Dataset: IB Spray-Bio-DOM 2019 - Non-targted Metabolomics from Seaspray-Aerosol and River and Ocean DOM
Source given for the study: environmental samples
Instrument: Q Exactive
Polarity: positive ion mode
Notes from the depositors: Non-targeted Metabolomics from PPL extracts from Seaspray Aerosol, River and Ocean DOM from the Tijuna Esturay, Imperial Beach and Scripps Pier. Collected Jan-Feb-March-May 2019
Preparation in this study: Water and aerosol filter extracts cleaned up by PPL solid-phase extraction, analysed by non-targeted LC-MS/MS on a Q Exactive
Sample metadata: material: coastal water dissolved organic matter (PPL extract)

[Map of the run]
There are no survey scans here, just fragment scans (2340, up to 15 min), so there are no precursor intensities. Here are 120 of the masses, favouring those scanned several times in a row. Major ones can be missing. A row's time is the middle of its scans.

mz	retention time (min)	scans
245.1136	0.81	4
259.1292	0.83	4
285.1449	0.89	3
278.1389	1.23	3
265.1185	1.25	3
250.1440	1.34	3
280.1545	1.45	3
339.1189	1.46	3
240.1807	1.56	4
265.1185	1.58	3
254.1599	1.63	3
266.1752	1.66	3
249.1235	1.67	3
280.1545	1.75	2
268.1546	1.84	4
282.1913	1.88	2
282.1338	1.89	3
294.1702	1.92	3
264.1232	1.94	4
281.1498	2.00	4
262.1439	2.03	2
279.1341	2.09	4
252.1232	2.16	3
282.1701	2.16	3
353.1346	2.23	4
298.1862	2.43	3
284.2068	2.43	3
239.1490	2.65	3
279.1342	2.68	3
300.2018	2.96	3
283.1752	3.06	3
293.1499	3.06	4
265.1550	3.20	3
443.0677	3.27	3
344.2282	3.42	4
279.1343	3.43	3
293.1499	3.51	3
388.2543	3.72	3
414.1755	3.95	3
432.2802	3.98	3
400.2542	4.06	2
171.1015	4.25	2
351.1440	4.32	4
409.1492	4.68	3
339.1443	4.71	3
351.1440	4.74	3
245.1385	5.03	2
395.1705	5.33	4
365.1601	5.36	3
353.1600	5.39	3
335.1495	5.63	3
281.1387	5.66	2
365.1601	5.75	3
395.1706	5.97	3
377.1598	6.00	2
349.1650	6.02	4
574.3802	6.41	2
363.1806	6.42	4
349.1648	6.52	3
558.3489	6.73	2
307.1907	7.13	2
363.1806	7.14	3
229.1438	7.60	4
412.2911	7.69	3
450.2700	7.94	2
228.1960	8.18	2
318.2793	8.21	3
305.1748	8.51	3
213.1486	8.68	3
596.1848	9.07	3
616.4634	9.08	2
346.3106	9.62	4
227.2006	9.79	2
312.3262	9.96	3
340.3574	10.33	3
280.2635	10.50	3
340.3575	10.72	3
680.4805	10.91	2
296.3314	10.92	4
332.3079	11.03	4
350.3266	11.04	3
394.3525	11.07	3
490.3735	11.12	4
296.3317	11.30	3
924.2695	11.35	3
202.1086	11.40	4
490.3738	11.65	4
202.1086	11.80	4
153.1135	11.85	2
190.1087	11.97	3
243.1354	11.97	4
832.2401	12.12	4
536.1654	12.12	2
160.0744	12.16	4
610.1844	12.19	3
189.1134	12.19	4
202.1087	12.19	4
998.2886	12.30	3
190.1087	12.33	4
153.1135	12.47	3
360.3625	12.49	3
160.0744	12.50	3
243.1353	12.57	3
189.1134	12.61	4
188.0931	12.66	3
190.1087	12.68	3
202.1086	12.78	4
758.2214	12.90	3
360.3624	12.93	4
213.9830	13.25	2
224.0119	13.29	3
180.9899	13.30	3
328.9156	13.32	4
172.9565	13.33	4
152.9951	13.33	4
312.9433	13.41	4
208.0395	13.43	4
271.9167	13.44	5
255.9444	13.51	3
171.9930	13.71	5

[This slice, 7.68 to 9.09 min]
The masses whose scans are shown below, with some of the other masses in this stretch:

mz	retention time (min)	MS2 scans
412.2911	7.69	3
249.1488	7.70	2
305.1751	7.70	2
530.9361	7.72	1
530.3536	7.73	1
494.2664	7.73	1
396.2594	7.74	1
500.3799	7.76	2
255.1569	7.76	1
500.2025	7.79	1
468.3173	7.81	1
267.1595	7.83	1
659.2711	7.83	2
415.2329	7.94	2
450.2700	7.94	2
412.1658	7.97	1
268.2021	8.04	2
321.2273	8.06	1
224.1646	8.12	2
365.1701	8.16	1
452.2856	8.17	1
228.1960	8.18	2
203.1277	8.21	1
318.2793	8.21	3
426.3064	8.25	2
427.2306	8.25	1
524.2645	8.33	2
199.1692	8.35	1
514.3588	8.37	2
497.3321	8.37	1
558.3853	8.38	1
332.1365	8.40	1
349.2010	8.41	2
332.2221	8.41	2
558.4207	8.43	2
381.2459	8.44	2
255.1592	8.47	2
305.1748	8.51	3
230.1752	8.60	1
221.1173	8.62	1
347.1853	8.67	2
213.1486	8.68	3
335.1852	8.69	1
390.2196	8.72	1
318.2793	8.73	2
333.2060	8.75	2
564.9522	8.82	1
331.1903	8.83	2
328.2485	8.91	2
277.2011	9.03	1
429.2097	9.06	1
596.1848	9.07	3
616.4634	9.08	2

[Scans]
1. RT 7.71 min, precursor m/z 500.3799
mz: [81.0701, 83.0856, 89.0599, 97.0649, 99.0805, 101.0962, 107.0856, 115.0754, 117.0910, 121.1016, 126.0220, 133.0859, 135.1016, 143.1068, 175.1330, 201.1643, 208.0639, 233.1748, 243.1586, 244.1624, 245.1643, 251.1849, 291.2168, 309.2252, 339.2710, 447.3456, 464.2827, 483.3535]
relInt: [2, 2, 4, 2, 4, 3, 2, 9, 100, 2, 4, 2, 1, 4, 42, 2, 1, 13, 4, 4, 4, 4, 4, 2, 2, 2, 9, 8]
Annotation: Likely PPG (8), CC(O)COC(C)COC(C)COC(C)COC(C)COC(C)COC(C)COC(C)CO (C24H50O9, [M+NH4]+). Estimated probability 0.75.
Peak assignments:
- m/z 115.0754 C6H11O2+
- m/z 117.0910 C6H13O2+
- m/z 175.1330 C9H19O3+
- m/z 233.1748 C12H25O4+
- m/z 243.1586 C13H23O4+
- m/z 483.3535 C24H51O9+ (loss of NH3)
Ranked candidates for C24H50O9 [M+NH4]+:
- 75% PPG (8), CC(O)COC(C)COC(C)COC(C)COC(C)COC(C)COC(C)COC(C)CO
- 5% OCCCOCCCOCCCOCCCOCCCOCCCOCCCOCCCO
- 4% CC(O)COC(C)COC(C)COC(C)COCC(C)OCC(C)OCC(C)OCC(C)O
- 16% none of these

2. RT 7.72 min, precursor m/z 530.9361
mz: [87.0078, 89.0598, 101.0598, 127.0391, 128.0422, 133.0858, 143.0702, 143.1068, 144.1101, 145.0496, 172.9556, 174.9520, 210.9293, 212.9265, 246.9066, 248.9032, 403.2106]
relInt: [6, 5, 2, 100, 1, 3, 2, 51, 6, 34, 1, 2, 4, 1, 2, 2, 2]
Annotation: Fragments with one fitting formula: 145.0496 C6H9O4+, 143.1068 C8H15O2+, 127.0391 C6H7O3+, 89.0598 C4H9O2+, 87.0078 C3H3O3+.

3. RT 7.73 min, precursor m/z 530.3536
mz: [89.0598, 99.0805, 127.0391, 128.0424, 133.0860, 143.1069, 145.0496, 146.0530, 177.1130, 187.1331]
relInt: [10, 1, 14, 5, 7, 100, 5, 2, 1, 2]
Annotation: [M+NH4]+ of C24H48O11; best candidate, uncertain: CCCCCC(=O)OCCOCCOCCOCCOCCOCCOCCOCCOCCO. Estimated probability 0.66.
Peak assignments:
- m/z 89.0598 C4H9O2+
- m/z 127.0391 C6H7O3+
- m/z 133.0860 C6H13O3+
- m/z 143.1069 C8H15O2+
- m/z 145.0496 C6H9O4+
Ranked candidates for C24H48O11 [M+NH4]+:
- 66% CCCCCC(=O)OCCOCCOCCOCCOCCOCCOCCOCCOCCO
- 34% none of these

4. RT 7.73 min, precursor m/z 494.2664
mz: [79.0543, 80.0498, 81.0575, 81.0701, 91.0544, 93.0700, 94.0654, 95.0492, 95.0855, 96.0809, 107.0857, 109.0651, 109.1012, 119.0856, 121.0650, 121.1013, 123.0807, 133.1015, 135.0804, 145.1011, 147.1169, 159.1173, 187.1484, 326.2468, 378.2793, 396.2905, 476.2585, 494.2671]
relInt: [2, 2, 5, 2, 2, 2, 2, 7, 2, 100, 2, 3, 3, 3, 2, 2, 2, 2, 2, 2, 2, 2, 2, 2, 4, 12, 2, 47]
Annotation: Losses from the precursor: H3PO4 to 396.2905. Ranked ion formulas (unconfirmed): C26H41NO6P+, score 0.86. Top candidate: [M+H]+ of C26H40NO6P. Under C26H41NO6P+: fragment formulas: 396.2905 C26H38NO2+, 96.0809 C6H10N+, 95.0492 C6H7O+.

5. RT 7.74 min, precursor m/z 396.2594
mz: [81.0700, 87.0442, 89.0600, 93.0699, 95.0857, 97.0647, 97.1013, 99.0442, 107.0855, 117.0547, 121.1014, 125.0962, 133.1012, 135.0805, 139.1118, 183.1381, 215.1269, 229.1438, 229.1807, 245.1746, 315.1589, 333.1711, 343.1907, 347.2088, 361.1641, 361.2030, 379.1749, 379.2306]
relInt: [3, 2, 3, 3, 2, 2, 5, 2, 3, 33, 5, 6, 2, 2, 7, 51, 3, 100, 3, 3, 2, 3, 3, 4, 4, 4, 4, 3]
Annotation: Ion formula C18H38NO8+; adduct and structure open. Much of the strong signal is not assigned to this ion.

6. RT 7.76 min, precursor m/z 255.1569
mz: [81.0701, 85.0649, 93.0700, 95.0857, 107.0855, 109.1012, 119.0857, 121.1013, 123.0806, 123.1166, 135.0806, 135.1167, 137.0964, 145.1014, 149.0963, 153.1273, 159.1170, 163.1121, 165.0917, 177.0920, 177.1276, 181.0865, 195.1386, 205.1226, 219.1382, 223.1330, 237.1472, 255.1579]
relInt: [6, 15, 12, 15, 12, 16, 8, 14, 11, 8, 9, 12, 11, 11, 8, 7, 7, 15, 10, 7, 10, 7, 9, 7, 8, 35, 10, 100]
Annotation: Likely formula C12H24O4 ([M+Na]+, ion C12H24NaO4+). Another ion of the same compound would help confirm this. Estimated probability 0.93.
Peak assignments:
- m/z 81.0701 C6H9+
- m/z 85.0649 C5H9O+
- m/z 93.0700 C7H9+
- m/z 95.0857 C7H11+
- m/z 107.0855 C8H11+
- m/z 109.1012 C8H13+
- m/z 119.0857 C9H11+
- m/z 121.1013 C9H13+
- m/z 123.0806 C8H11O+
- m/z 123.1166 C9H15+
- m/z 135.0806 C9H11O+
- m/z 135.1167 C10H15+
- m/z 137.0964 C9H13O+
- m/z 145.1014 C11H13+
- m/z 149.0963 C10H13O+
- m/z 153.1273 C10H17O+
- m/z 159.1170 C12H15+
- m/z 163.1121 C11H15O+
- m/z 177.1276 C12H17O+
- m/z 195.1386 C12H19O2+
- m/z 237.1472 C12H22NaO3+ (loss of H2O)
- m/z 255.1579 C12H24NaO4+ (precursor)

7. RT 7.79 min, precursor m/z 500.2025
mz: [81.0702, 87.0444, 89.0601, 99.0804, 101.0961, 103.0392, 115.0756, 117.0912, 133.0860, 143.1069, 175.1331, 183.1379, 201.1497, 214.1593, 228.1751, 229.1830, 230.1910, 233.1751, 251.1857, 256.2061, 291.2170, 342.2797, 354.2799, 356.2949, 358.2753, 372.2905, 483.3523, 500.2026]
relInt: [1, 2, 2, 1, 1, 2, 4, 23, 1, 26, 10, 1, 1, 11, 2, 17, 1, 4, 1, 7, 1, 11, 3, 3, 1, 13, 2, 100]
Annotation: Fragments with one fitting formula: 143.1069 C8H15O2+, 117.0912 C6H13O2+, 115.0756 C6H11O2+, 103.0392 C4H7O3+, 99.0804 C6H11O+, 89.0601 C4H9O2+, 87.0444 C4H7O2+. Ranked ion formulas (unconfirmed): C25H30N3O8+, score 0.26.

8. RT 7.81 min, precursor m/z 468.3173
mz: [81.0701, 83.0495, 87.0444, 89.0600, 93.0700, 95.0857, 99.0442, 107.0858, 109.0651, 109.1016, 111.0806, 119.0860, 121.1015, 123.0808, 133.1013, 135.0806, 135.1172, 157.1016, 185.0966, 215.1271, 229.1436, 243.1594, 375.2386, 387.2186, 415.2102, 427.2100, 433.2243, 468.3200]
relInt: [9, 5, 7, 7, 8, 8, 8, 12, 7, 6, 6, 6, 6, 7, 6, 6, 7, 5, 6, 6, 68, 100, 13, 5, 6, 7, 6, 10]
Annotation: Likely formula C22H42O9 ([M+NH4]+, ion C22H46NO9+). Estimated probability 0.86.
Peak assignments:
- m/z 81.0701 C6H9+
- m/z 83.0495 C5H7O+
- m/z 87.0444 C4H7O2+
- m/z 89.0600 C4H9O2+
- m/z 93.0700 C7H9+
- m/z 95.0857 C7H11+
- m/z 99.0442 C5H7O2+
- m/z 107.0858 C8H11+
- m/z 109.0651 C7H9O+
- m/z 109.1016 C8H13+
- m/z 111.0806 C7H11O+
- m/z 119.0860 C9H11+
- m/z 121.1015 C9H13+
- m/z 123.0808 C8H11O+
- m/z 133.1013 C10H13+
- m/z 135.0806 C9H11O+
- m/z 135.1172 C10H15+
- m/z 157.1016 C12H13+
- m/z 185.0966 C13H13O+
- m/z 215.1271 C11H19O4+
- m/z 229.1436 C12H21O4+
- m/z 243.1594 C13H23O4+
- m/z 375.2386 C19H35O7+
- m/z 468.3200 C22H46NO9+ (precursor)

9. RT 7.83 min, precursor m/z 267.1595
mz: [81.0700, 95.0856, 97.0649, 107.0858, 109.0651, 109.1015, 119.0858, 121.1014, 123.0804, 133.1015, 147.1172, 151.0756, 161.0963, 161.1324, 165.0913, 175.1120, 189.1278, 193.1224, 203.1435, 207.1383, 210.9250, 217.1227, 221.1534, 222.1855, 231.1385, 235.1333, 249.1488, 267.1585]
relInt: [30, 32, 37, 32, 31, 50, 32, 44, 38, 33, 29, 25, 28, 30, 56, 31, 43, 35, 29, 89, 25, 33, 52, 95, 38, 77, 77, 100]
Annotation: Ion formula C15H23O4+; adduct and structure open. Estimated probability 1.00.
Peak assignments:
- m/z 81.0700 C6H9+
- m/z 95.0856 C7H11+
- m/z 97.0649 C6H9O+
- m/z 107.0858 C8H11+
- m/z 109.0651 C7H9O+
- m/z 109.1015 C8H13+
- m/z 119.0858 C9H11+
- m/z 121.1014 C9H13+
- m/z 123.0804 C8H11O+
- m/z 133.1015 C10H13+
- m/z 147.1172 C11H15+
- m/z 151.0756 C9H11O2+
- m/z 161.0963 C11H13O+
- m/z 161.1324 C12H17+
- m/z 165.0913 C10H13O2+
- m/z 175.1120 C12H15O+ (loss of C3H8O3)
- m/z 189.1278 C13H17O+ (loss of C2H6O3)
- m/z 193.1224 C12H17O2+ (loss of C3H6O2)
- m/z 203.1435 C14H19O+ (loss of CH2O2 + H2O)
- m/z 207.1383 C13H19O2+ (loss of C2H4O2)
- m/z 217.1227 C14H17O2+
- m/z 221.1534 C14H21O2+ (loss of CH2O2)
- m/z 231.1385 C15H19O2+ (loss of 2 H2O)
- m/z 235.1333 C14H19O3+ (loss of CH4O)
- m/z 249.1488 C15H21O3+ (loss of H2O)
- m/z 267.1585 C15H23O4+ (precursor)

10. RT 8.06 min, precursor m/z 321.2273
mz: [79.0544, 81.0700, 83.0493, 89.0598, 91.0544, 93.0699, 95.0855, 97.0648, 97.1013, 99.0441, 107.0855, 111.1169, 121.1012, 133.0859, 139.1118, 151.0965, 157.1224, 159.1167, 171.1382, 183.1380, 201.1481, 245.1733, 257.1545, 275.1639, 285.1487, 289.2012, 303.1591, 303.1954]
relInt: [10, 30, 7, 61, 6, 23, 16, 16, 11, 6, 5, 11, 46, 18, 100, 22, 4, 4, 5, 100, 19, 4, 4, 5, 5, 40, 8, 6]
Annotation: Likely formula C16H32O6 ([M+H]+, ion C16H33O6+). Estimated probability 1.00.
Peak assignments:
- m/z 79.0544 C6H7+
- m/z 81.0700 C6H9+
- m/z 83.0493 C5H7O+
- m/z 89.0598 C4H9O2+
- m/z 91.0544 C7H7+
- m/z 93.0699 C7H9+
- m/z 95.0855 C7H11+
- m/z 97.0648 C6H9O+
- m/z 97.1013 C7H13+
- m/z 99.0441 C5H7O2+
- m/z 107.0855 C8H11+
- m/z 111.1169 C8H15+
- m/z 121.1012 C9H13+
- m/z 133.0859 C6H13O3+
- m/z 139.1118 C9H15O+
- m/z 151.0965 C6H15O4+
- m/z 157.1224 C9H17O2+
- m/z 159.1167 C12H15+
- m/z 171.1382 C10H19O2+
- m/z 201.1481 C11H21O3+
- m/z 289.2012 C15H29O5+ (loss of CH4O)

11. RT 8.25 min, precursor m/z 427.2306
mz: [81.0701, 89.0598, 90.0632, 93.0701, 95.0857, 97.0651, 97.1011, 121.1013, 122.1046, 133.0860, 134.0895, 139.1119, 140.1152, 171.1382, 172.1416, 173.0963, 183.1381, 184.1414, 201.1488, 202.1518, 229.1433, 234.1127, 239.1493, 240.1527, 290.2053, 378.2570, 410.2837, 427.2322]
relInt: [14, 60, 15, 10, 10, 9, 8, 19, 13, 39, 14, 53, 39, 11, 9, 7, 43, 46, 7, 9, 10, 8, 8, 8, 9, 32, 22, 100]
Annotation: Best ion formula, uncertain: C20H36NaO8+.
Peak assignments:
- m/z 81.0701 C6H9+
- m/z 89.0598 C4H9O2+
- m/z 93.0701 C7H9+
- m/z 95.0857 C7H11+
- m/z 97.0651 C6H9O+
- m/z 97.1011 C7H13+
- m/z 121.1013 C9H13+
- m/z 133.0860 C6H13O3+
- m/z 139.1119 C9H15O+
- m/z 171.1382 C10H19O2+
- m/z 173.0963 C12H13O+
- m/z 183.1381 C11H19O2+
- m/z 201.1488 C11H21O3+
- m/z 229.1433 C12H21O4+
- m/z 239.1493 C10H23O6+
- m/z 427.2322 C20H36NaO8+ (precursor)

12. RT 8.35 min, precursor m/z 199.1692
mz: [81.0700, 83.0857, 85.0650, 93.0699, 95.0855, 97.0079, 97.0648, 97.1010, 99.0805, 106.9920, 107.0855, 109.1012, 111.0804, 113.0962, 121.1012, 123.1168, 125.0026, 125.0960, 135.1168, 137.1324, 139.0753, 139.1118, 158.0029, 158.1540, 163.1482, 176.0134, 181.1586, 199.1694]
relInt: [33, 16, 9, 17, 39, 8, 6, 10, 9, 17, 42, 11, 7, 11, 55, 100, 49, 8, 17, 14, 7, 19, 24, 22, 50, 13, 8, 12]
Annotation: Likely formula C12H22O2 ([M+H]+, ion C12H23O2+). Estimated probability 0.80.
Peak assignments:
- m/z 81.0700 C6H9+
- m/z 83.0857 C6H11+
- m/z 85.0650 C5H9O+
- m/z 93.0699 C7H9+
- m/z 95.0855 C7H11+
- m/z 97.0648 C6H9O+
- m/z 97.1010 C7H13+
- m/z 99.0805 C6H11O+
- m/z 107.0855 C8H11+
- m/z 109.1012 C8H13+ (loss of C4H10O2)
- m/z 111.0804 C7H11O+ (loss of C5H12O)
- m/z 113.0962 C7H13O+ (loss of C5H10O)
- m/z 121.1012 C9H13+
- m/z 123.1168 C9H15+ (loss of C3H8O2)
- m/z 125.0960 C8H13O+ (loss of C4H10O)
- m/z 135.1168 C10H15+
- m/z 137.1324 C10H17+ (loss of C2H6O2)
- m/z 139.1118 C9H15O+ (loss of C3H8O)
- m/z 163.1482 C12H19+ (loss of 2 H2O)
- m/z 181.1586 C12H21O+ (loss of H2O)
- m/z 199.1694 C12H23O2+ (precursor)

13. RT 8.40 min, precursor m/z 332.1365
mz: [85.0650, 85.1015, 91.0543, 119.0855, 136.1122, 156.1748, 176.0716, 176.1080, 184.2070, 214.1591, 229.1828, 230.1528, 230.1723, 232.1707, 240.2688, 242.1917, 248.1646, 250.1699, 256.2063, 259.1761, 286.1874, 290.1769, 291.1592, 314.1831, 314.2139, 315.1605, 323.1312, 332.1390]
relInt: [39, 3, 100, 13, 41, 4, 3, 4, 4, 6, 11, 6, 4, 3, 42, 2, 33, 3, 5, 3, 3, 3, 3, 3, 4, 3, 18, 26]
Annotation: Fragments with one fitting formula: 136.1122 C9H14N+, 119.0855 C9H11+, 91.0543 C7H7+, 85.0650 C5H9O+.

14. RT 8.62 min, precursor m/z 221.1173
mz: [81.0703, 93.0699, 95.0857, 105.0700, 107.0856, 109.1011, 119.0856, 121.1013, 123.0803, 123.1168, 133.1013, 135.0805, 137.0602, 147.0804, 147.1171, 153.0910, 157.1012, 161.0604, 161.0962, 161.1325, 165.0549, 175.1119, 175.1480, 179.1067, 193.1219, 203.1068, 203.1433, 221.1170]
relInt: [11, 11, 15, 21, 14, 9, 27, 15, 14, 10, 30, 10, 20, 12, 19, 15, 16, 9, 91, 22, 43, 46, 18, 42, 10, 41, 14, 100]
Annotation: Ion formula C13H17O3+; adduct and structure open. A better scan would help confirm this. Estimated probability 0.98.
Peak assignments:
- m/z 81.0703 C6H9+
- m/z 93.0699 C7H9+
- m/z 95.0857 C7H11+
- m/z 105.0700 C8H9+
- m/z 107.0856 C8H11+
- m/z 109.1011 C8H13+
- m/z 119.0856 C9H11+
- m/z 121.1013 C9H13+
- m/z 123.0803 C8H11O+ (loss of C5H6O2)
- m/z 123.1168 C9H15+ (loss of C4H2O3)
- m/z 133.1013 C10H13+ (loss of C3H4O3)
- m/z 135.0805 C9H11O+ (loss of C4H6O2)
- m/z 137.0602 C8H9O2+ (loss of C5H8O)
- m/z 147.0804 C10H11O+ (loss of C3H6O2)
- m/z 147.1171 C11H15+ (loss of C2H2O3)
- m/z 153.0910 C9H13O2+ (loss of C4H4O)
- m/z 157.1012 C12H13+ (loss of CH2O2 + H2O)
- m/z 161.0604 C10H9O2+ (loss of C3H8O)
- m/z 161.0962 C11H13O+ (loss of C2H4O2)
- m/z 165.0549 C9H9O3+ (loss of C4H8)
- m/z 175.1119 C12H15O+ (loss of CH2O2)
- m/z 179.1067 C11H15O2+ (loss of C2H2O)
- m/z 193.1219 C12H17O2+ (loss of CO)
- m/z 203.1068 C13H15O2+ (loss of H2O)
- m/z 221.1170 C13H17O3+ (precursor)

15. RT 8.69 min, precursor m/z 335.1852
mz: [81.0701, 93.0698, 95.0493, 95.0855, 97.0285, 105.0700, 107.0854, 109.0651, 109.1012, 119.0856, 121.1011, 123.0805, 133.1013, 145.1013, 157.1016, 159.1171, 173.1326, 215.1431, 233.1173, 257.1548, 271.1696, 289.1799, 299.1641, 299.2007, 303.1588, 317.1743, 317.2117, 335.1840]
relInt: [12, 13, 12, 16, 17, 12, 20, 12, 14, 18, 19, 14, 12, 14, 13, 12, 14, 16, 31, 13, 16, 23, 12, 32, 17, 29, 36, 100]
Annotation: Ion formula C19H27O5+; adduct and structure open. Estimated probability 0.99.
Peak assignments:
- m/z 81.0701 C6H9+
- m/z 93.0698 C7H9+
- m/z 95.0493 C6H7O+
- m/z 95.0855 C7H11+
- m/z 97.0285 C5H5O2+
- m/z 105.0700 C8H9+
- m/z 107.0854 C8H11+
- m/z 109.0651 C7H9O+
- m/z 109.1012 C8H13+
- m/z 119.0856 C9H11+
- m/z 121.1011 C9H13+
- m/z 123.0805 C8H11O+
- m/z 133.1013 C10H13+
- m/z 145.1013 C11H13+
- m/z 157.1016 C12H13+
- m/z 159.1171 C12H15+
- m/z 173.1326 C13H17+
- m/z 215.1431 C15H19O+
- m/z 233.1173 C14H17O3+
- m/z 257.1548 C17H21O2+ (loss of C2H6O3)
- m/z 271.1696 C18H23O2+ (loss of CH2O2 + H2O)
- m/z 289.1799 C18H25O3+ (loss of CH2O2)
- m/z 299.1641 C19H23O3+ (loss of 2 H2O)
- m/z 303.1588 C18H23O4+ (loss of CH4O)
- m/z 317.1743 C19H25O4+ (loss of H2O)
- m/z 335.1840 C19H27O5+ (precursor)

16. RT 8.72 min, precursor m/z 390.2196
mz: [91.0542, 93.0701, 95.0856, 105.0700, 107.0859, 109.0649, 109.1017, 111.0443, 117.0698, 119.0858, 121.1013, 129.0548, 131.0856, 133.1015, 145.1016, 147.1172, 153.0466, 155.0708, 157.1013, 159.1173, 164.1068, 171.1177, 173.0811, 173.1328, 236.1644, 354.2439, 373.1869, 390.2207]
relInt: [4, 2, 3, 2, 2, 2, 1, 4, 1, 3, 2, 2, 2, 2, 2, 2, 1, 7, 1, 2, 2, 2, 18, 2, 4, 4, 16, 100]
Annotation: Losses from the precursor: HCl to 354.2439. Fragments with one fitting formula: 173.1328 C13H17+, 173.0811 C8H13O4+, 164.1068 C10H14NO+, 159.1173 C12H15+, 157.1013 C12H13+, 155.0708 C8H11O3+, 147.1172 C11H15+, 145.1016 C11H13+, 133.1015 C10H13+, 131.0856 C10H11+, 129.0548 C6H9O3+, 121.1013 C9H13+, 119.0858 C9H11+, 117.0698 C9H9+, 111.0443 C6H7O2+, 109.1017 C8H13+, 109.0649 C7H9O+, 107.0859 C8H11+, 105.0700 C8H9+, 95.0856 C7H11+, 93.0701 C7H9+, 91.0542 C7H7+.

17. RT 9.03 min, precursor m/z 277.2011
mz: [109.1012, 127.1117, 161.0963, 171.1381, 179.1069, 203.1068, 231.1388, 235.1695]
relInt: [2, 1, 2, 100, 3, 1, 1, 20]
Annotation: Likely formula C14H28O5 ([M+H]+, ion C14H29O5+). A better scan would help confirm this. Estimated probability 0.92.
Peak assignments:
- m/z 171.1381 C10H19O2+
Ranked candidates for C14H28O5 [M+H]+:
- 31% 2-[2-(2-hydroxyethoxy)ethoxy]ethyl octanoate, CCCCCCCC(=O)OCCOCCOCCO
- 4% 2-[2-(2-hydroxyethoxy)ethoxy]ethyl 2-ethylhexanoate, CCCCC(CC)C(=O)OCCOCCOCCO
- 65% none of these

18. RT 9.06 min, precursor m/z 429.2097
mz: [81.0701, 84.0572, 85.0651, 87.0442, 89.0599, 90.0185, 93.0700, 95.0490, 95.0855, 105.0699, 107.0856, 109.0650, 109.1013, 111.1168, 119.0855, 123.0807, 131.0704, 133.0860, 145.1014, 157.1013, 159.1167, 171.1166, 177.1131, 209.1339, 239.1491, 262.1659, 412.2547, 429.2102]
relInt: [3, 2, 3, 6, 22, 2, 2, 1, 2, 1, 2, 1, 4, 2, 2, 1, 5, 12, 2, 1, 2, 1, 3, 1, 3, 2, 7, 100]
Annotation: Fragments with one fitting formula: 171.1166 C13H15+, 159.1167 C12H15+, 157.1013 C12H13+, 145.1014 C11H13+, 133.0860 C6H13O3+, 131.0704 C6H11O3+, 123.0807 C8H11O+, 119.0855 C9H11+, 111.1168 C8H15+, 109.1013 C8H13+, 109.0650 C7H9O+, 107.0856 C8H11+, 105.0699 C8H9+, 95.0855 C7H11+, 95.0490 C6H7O+, 93.0700 C7H9+, 89.0599 C4H9O2+, 87.0442 C4H7O2+, 85.0651 C5H9O+, 81.0701 C6H9+.

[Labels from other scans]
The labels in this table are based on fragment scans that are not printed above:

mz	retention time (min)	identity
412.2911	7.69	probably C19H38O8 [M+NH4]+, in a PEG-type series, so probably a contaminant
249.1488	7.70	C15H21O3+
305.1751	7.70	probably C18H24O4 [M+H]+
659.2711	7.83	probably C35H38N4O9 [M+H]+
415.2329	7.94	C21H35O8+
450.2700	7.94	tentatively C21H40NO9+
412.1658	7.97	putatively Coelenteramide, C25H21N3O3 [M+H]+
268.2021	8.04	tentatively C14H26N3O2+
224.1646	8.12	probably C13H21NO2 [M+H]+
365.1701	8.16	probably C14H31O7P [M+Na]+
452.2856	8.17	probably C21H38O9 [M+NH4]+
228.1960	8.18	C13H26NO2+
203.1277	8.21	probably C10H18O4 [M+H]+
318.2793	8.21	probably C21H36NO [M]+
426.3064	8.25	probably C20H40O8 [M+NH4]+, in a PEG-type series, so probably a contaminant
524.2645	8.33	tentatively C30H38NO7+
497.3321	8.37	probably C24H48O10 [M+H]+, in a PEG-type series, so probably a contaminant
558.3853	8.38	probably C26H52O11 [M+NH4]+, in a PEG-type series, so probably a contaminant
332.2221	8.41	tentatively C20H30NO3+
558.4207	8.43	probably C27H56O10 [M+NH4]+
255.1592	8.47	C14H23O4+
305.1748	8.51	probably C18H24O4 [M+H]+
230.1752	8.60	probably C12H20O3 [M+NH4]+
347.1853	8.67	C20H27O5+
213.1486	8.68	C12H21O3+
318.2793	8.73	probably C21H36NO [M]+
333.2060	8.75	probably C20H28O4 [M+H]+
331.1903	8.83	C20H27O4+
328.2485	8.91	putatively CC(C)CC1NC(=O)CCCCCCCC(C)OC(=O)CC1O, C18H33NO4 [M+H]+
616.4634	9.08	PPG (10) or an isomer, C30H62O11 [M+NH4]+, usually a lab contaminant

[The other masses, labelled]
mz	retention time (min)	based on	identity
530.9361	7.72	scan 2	not assigned
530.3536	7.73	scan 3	tentatively CCCCCC(=O)OCCOCCOCCOCCOCCOCCOCCOCCOCCO, C24H48O11 [M+NH4]+, usually a lab contaminant
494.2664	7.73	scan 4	not assigned
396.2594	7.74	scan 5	probably C18H38NO8+ (the spectrum may be mixed)
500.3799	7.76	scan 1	likely PPG (8), C24H50O9 [M+NH4]+, usually a lab contaminant
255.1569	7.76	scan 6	probably C12H24O4 [M+Na]+
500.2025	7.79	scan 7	not assigned
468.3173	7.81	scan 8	probably C22H42O9 [M+NH4]+
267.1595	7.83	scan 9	C15H23O4+
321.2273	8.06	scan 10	probably C16H32O6 [M+H]+, in a PEG-type series, so probably a contaminant
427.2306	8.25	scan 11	tentatively C20H36NaO8+
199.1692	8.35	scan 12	probably C12H22O2 [M+H]+
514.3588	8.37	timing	probably [M+NH4]+ of the molecule that gives 497.3321 (C24H48O10), in a PEG-type series, so probably a contaminant
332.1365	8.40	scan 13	not assigned
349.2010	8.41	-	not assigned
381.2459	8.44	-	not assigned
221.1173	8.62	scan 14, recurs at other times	probably C13H17O3+ (perhaps background, or a peak's tail)
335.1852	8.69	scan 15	C19H27O5+
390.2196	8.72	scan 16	not assigned
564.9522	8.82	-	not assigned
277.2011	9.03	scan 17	probably C14H28O5 [M+H]+
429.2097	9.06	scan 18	not assigned
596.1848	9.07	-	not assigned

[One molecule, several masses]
- At 8.37 min, 2 masses probably come from one molecule, C24H48O10, in a PEG-type series, so probably a contaminant: 497.3321 [M+H]+ and 514.3588 [M+NH4]+.